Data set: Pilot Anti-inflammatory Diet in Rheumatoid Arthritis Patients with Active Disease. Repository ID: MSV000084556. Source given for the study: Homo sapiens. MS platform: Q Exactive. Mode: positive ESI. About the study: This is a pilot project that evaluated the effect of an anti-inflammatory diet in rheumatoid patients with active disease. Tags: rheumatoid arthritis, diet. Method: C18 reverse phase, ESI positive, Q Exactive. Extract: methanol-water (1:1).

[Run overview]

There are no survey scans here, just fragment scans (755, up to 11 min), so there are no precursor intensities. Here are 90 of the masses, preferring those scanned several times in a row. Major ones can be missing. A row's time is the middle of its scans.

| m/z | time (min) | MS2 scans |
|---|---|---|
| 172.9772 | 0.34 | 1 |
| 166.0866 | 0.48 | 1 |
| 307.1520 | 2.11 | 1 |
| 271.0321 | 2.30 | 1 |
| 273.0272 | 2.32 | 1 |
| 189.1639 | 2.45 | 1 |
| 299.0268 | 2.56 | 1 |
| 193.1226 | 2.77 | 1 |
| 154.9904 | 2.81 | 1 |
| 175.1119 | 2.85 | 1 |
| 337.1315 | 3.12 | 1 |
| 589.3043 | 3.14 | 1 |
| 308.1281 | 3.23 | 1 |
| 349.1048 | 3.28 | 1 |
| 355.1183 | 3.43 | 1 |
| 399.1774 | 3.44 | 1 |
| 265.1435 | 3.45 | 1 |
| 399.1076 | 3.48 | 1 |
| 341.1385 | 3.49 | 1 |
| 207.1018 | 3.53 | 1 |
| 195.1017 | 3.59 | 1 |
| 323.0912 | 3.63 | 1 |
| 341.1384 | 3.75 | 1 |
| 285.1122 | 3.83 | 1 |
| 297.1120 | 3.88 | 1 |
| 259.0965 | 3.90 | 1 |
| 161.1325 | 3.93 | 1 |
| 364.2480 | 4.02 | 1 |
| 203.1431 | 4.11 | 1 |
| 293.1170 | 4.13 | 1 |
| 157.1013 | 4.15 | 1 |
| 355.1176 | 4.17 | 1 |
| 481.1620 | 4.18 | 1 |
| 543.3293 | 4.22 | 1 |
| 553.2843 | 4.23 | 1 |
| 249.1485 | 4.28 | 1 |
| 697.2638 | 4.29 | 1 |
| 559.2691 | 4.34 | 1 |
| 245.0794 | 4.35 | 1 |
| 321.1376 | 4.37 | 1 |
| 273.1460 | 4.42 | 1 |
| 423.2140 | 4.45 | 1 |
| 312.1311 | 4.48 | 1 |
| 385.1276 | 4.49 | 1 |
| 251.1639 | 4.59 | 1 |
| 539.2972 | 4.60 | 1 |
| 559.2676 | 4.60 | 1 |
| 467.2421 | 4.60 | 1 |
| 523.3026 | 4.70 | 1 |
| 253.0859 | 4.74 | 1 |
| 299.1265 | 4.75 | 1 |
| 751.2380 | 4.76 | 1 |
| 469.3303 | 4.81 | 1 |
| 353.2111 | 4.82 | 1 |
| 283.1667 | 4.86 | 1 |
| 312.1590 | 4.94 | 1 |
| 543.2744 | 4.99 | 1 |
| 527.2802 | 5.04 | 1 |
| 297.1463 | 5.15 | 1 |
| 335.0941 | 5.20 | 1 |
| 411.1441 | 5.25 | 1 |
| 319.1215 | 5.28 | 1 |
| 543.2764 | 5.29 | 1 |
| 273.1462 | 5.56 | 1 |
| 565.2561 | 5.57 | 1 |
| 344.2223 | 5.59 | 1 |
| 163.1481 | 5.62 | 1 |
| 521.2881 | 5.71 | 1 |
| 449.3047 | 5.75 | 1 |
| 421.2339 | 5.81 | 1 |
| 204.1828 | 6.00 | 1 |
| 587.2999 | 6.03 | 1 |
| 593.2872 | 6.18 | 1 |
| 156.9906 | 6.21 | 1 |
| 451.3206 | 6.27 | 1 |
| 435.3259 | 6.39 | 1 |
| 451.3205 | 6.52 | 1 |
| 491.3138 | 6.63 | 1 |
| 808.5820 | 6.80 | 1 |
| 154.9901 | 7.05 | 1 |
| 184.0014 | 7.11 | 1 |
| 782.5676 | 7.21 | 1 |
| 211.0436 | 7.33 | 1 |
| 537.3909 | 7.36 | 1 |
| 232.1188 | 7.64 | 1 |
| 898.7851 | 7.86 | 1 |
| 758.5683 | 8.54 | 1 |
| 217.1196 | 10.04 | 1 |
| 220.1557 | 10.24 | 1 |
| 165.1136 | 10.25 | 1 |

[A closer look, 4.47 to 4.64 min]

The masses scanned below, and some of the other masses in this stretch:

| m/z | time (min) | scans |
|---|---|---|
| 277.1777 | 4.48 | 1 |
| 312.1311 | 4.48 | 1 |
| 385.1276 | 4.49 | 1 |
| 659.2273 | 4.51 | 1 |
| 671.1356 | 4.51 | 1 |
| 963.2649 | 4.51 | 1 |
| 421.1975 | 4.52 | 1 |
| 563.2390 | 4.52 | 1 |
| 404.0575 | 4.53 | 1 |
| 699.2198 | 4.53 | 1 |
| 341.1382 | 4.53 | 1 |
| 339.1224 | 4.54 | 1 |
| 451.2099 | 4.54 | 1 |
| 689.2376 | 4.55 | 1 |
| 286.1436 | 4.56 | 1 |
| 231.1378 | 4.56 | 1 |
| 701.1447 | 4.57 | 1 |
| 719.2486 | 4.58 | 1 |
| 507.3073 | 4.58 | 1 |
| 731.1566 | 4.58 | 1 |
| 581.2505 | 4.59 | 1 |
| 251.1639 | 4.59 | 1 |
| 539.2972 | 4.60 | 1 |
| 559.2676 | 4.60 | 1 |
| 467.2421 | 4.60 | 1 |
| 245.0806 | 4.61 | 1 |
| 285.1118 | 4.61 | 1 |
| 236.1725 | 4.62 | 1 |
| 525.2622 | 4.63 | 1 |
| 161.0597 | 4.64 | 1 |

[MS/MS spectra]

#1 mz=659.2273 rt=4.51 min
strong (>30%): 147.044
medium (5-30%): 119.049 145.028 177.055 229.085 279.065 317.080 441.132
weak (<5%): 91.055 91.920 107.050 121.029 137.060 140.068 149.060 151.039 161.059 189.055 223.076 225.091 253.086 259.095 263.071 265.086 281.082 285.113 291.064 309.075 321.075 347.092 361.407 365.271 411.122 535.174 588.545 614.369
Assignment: Tentative formulas, best first: C32H39N2O11S+, score 0.19.

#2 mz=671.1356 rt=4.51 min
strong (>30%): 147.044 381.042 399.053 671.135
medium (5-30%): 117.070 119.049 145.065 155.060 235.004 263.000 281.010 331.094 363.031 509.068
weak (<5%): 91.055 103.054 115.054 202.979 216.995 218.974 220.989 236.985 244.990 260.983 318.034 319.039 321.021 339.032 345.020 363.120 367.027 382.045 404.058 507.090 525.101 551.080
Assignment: Small ions: 117.070 C9H9+. Tentative formulas, best first: C30H27N2O16+, score 0.17.

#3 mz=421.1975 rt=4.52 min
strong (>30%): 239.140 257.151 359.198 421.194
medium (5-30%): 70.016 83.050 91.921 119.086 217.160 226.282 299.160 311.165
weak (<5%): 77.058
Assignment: Small ions: 119.086 C9H11+, 83.050 C5H7O+.

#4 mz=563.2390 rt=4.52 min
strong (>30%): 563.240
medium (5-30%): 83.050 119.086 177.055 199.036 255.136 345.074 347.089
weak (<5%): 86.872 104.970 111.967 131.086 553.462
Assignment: Small ions: 131.086 C10H11+, 119.086 C9H11+, 83.050 C5H7O+.

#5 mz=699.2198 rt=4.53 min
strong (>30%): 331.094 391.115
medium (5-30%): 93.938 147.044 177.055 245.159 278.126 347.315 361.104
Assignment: Likely Demethoxycurcumin, COc1cc(C=CC(=O)CC(=O)C=Cc2ccc(O)cc2)ccc1O (C20H18O5, [2M+Na]+). Another ion of the same compound would help confirm this.
Peak assignments:
391.115: C21H20NaO6+
361.104: C20H18NaO5+
331.094: C19H16NaO4+
177.055: C10H9O3+ feruloyl acylium
147.044: C9H7O2+ coumaroyl acylium

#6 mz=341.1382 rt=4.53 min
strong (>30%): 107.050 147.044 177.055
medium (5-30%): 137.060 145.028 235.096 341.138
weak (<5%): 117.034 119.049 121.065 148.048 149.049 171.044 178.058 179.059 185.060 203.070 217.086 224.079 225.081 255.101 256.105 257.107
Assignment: C20H21O5+; most likely C20H20O5 as [M+H]+. No structure assigned. Class: Diarylheptanoids.
Peak assignments:
341.138: C20H21O5+ (precursor)
235.096: C13H15O4+
185.060: C12H9O2+
177.055: C10H9O3+
147.044: C9H7O2+
145.028: C9H5O2+
137.060: C8H9O2+
107.050: C7H7O+
Possible structures for C20H20O5 [M+H]+ (probability):
COc1cc(C=CC(=O)CC(=O)CCc2ccc(O)cc2)ccc1O 0.53
not listed 0.47

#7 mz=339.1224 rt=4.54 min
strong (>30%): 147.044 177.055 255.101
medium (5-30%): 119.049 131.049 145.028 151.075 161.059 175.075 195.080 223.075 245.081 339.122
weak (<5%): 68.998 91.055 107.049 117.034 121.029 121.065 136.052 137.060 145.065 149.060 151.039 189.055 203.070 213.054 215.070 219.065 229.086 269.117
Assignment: Putatively Demethoxycurcumin (C20H18O5, [M+H]+): COc1cc(C=CC(=O)CC(=O)C=Cc2ccc(O)cc2)ccc1O.
Peak assignments:
339.122: C20H19O5+ (precursor)
269.117: C17H17O3+
255.101: C16H15O3+
229.086: C14H13O3+
223.075: C15H11O2+
219.065: C12H11O4+ from *C(=O)CC(=O)C=Cc1ccc(O)c(OC)c1
213.054: C13H9O3+
203.070: C12H11O3+
195.080: C14H11O+
189.055: C11H9O3+
177.055: C10H9O3+ feruloyl acylium
175.075: C11H11O2+
161.059: C10H9O2+ from *CC(=O)C=Cc1ccc(O)cc1
151.075: C9H11O2+
151.039: C8H7O3+
149.060: C9H9O2+
147.044: C9H7O2+ coumaroyl acylium
145.065: C10H9O+
145.028: C9H5O2+
137.060: C8H9O2+
131.049: C9H7O+
121.065: C8H9O+ from *C=Cc1ccc(O)cc1
121.029: C7H5O2+
119.049: C8H7O+ from *C=Cc1ccc(O)cc1
117.034: C8H5O+
107.049: C7H7O+
68.998: C3HO2+

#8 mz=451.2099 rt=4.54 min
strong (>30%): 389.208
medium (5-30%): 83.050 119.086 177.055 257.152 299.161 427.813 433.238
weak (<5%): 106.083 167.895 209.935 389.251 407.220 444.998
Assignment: Tentative composition C25H32NaO6+.
Peak assignments:
407.220: C24H32NaO4+
389.208: C24H30NaO3+
299.161: C17H24NaO3+
257.152: C15H22NaO2+
177.055: C10H9O3+
119.086: C9H11+
83.050: C5H7O+

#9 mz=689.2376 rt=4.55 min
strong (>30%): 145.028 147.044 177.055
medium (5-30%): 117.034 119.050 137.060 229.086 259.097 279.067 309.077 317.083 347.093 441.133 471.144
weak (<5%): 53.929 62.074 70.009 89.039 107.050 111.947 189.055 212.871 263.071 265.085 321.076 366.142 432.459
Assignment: Tentative formulas, best first: C41H37O10+, score 0.56. Top candidate: [M+H]+ of C41H36O10. Assuming C41H37O10+: assigned product ions: 471.144 C28H23O7+, 441.133 C27H21O6+, 347.093 C21H15O5+, 321.076 C19H13O5+, 317.083 C20H13O4+, 309.077 C18H13O5+, 279.067 C17H11O4+, 259.097 C15H15O4+, 229.086 C14H13O3+, 189.055 C11H9O3+, 177.055 C10H9O3+, 147.044 C9H7O2+, 145.028 C9H5O2+, 137.060 C8H9O2+, 119.050 C8H7O+, 117.034 C8H5O+, 107.050 C7H7O+.

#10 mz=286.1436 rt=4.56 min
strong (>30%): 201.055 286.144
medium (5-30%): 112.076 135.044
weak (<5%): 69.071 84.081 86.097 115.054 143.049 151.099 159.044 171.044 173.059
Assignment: C17H19NO3, seen as [M+H]+. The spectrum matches Piperine, O=C(C=CC=Cc1ccc2c(c1)OCO2)N1CCCCC1 (MSI level 2).
Peak assignments:
286.144: C17H20NO3+ (precursor)
201.055: C12H9O3+ from *C(=O)C=CC=Cc1ccc2c(c1)OCO2
173.059: C11H9O2+ from *C=CC=Cc1ccc2c(c1)OCO2
171.044: C11H7O2+
159.044: C10H7O2+
143.049: C10H7O+
135.044: C8H7O2+
115.054: C9H7+
112.076: C6H10NO+ from *C(=O)N1CCCCC1
86.097: C5H12N+ from *N1CCCCC1
84.081: C5H10N+ tetrahydropyridinium (piperidine type)

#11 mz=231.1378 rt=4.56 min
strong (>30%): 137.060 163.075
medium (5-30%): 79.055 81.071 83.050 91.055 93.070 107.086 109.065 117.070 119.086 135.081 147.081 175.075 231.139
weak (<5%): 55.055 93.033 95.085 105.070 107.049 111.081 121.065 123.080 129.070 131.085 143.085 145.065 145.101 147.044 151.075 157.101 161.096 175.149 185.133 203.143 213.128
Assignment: The ion is C15H19O2+.
Peak assignments:
231.139: C15H19O2+ (precursor)
203.143: C14H19O+
185.133: C14H17+
175.075: C11H11O2+
163.075: C10H11O2+
147.081: C10H11O+
137.060: C8H9O2+
135.081: C9H11O+
119.086: C9H11+
117.070: C9H9+
109.065: C7H9O+
107.086: C8H11+
105.070: C8H9+
93.070: C7H9+
91.055: C7H7+
83.050: C5H7O+
81.071: C6H9+
79.055: C6H7+

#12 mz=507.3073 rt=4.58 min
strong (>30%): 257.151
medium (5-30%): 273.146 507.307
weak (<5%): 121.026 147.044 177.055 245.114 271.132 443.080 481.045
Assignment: Tentative composition C30H44NaO5+. Class: Prenol lipids.
Peak assignments:
507.307: C30H44NaO5+ (precursor)
273.146: C15H22NaO3+
257.151: C15H22NaO2+
147.044: C9H7O2+

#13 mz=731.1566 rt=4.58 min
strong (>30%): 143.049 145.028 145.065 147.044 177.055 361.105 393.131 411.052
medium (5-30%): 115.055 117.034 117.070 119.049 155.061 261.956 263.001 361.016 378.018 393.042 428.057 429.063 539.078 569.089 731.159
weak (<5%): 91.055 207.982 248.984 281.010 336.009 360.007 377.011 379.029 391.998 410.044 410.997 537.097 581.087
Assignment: Tentative formulas, best first: C32H31N2O18+, score 0.75. Assuming C32H31N2O18+: peaks explained: 581.087 C23H21N2O16+, 569.089 C22H21N2O16+, 539.078 C21H19N2O15+, 393.131 C18H21N2O8+, 393.042 C12H13N2O13+, 377.011 C11H9N2O13+, 361.105 C17H17N2O7+, 361.016 C11H9N2O12+, 263.001 C3H7N2O12+, 177.055 C10H9O3+, 155.061 C10H7N2+, 147.044 C9H7O2+, 145.065 C10H9O+, 145.028 C9H5O2+, 143.049 C10H7O+, 119.049 C8H7O+, 117.070 C9H9+, 117.034 C8H5O+, 115.055 C9H7+.

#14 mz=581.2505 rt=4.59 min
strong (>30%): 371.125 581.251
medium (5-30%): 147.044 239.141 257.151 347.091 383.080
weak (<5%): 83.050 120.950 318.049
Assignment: Tentative composition C34H38NaO7+. Another ion of the same compound would help confirm this.
Peak assignments:
581.251: C34H38NaO7+ (precursor)
371.125: C22H20NaO4+
257.151: C15H22NaO2+
239.141: C15H20NaO+
147.044: C9H7O2+
83.050: C5H7O+

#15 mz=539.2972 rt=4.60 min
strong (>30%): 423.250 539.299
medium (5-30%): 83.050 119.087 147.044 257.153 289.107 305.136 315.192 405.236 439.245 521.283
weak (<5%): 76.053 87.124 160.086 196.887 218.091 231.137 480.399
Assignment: C30H44NaO7+; most likely C30H44O7 as [M+Na]+. No structure assigned.
Peak assignments:
539.299: C30H44NaO7+ (precursor)
439.245: C25H36NaO5+
423.250: C25H36NaO4+
315.192: C18H28NaO3+
305.136: C15H22NaO5+
289.107: C16H17O5+
257.153: C15H22NaO2+
231.137: C13H20NaO2+
147.044: C9H7O2+
119.087: C9H11+
83.050: C5H7O+

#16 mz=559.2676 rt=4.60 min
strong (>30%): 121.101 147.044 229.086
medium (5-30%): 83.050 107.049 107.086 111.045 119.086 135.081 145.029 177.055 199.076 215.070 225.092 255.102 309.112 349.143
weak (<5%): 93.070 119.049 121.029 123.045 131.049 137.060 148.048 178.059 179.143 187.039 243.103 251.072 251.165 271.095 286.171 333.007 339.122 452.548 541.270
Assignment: Tentative composition C34H39O7+.
Peak assignments:
349.143: C22H21O4+
309.112: C19H17O4+
255.102: C16H15O3+
251.165: C15H23O3+
229.086: C14H13O3+
225.092: C15H13O2+
215.070: C13H11O3+
199.076: C13H11O2+
177.055: C10H9O3+
147.044: C9H7O2+
145.029: C9H5O2+
135.081: C9H11O+
131.049: C9H7O+
123.045: C7H7O2+
121.101: C9H13+
121.029: C7H5O2+
119.086: C9H11+
111.045: C6H7O2+
107.086: C8H11+
107.049: C7H7O+
93.070: C7H9+
83.050: C5H7O+

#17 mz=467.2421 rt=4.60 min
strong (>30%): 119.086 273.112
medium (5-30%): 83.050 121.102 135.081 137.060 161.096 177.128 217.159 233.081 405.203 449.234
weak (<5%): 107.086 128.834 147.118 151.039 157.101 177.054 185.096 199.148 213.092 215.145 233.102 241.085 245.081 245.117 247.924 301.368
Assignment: Tentative composition C28H35O6+.
Peak assignments:
449.234: C28H33O5+
273.112: C16H17O4+
245.117: C15H17O3+
241.085: C15H13O3+
233.081: C13H13O4+
217.159: C15H21O+
199.148: C15H19+
177.128: C12H17O+
161.096: C11H13O+
137.060: C8H9O2+
135.081: C9H11O+
121.102: C9H13+
119.086: C9H11+
83.050: C5H7O+

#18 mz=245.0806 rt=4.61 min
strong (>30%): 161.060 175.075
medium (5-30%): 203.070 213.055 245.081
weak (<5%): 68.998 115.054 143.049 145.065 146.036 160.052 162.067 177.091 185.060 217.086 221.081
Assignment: The ion is C14H13O4+.
Peak assignments:
245.081: C14H13O4+ (precursor)
217.086: C13H13O3+
213.055: C13H9O3+
203.070: C12H11O3+
175.075: C11H11O2+
161.060: C10H9O2+
Possible structures (probability):
COc1cc(C=CC2CC(O)=CC(=O)O2)ccc1O as [M+H-H2O]+ 0.09
COc1ccc(C=Cc2cc(=O)cc(O)o2)cc1 as [M+H]+ (in silico) 0.04
not listed 0.87

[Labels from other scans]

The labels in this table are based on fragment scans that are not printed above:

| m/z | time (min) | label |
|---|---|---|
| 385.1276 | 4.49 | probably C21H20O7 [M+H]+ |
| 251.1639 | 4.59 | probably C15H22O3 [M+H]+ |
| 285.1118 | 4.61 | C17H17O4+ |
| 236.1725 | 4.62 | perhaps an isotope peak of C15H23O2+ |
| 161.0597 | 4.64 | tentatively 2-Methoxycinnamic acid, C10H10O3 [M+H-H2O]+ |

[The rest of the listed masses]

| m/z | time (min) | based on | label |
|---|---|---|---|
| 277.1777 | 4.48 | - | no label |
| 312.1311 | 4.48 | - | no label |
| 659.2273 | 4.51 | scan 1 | no label |
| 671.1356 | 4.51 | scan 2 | no label |
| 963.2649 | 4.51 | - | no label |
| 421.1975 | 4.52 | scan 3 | no label |
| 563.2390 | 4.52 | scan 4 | no label |
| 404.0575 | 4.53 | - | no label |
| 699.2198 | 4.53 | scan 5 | likely Demethoxycurcumin, C20H18O5 [2M+Na]+ |
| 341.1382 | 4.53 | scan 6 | probably C20H20O5 [M+H]+ |
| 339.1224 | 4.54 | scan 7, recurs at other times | putatively Demethoxycurcumin, C20H18O5 [M+H]+ (perhaps background, or a peak's tail) |
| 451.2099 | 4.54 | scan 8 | tentatively C25H32NaO6+ |
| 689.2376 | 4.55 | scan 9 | no label |
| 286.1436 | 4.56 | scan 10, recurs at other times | putatively Piperine, C17H19NO3 [M+H]+ (perhaps background, or a peak's tail) |
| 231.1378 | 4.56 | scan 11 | C15H19O2+ |
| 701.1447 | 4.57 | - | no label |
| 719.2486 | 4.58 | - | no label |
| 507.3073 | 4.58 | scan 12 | tentatively C30H44NaO5+ |
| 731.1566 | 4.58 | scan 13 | no label |
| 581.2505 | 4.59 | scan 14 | tentatively C34H38NaO7+ |
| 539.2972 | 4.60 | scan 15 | probably C30H44O7 [M+Na]+ |
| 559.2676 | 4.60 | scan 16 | tentatively C34H39O7+ |
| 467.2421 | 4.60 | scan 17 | tentatively C28H35O6+ |
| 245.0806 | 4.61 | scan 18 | C14H13O4+ |
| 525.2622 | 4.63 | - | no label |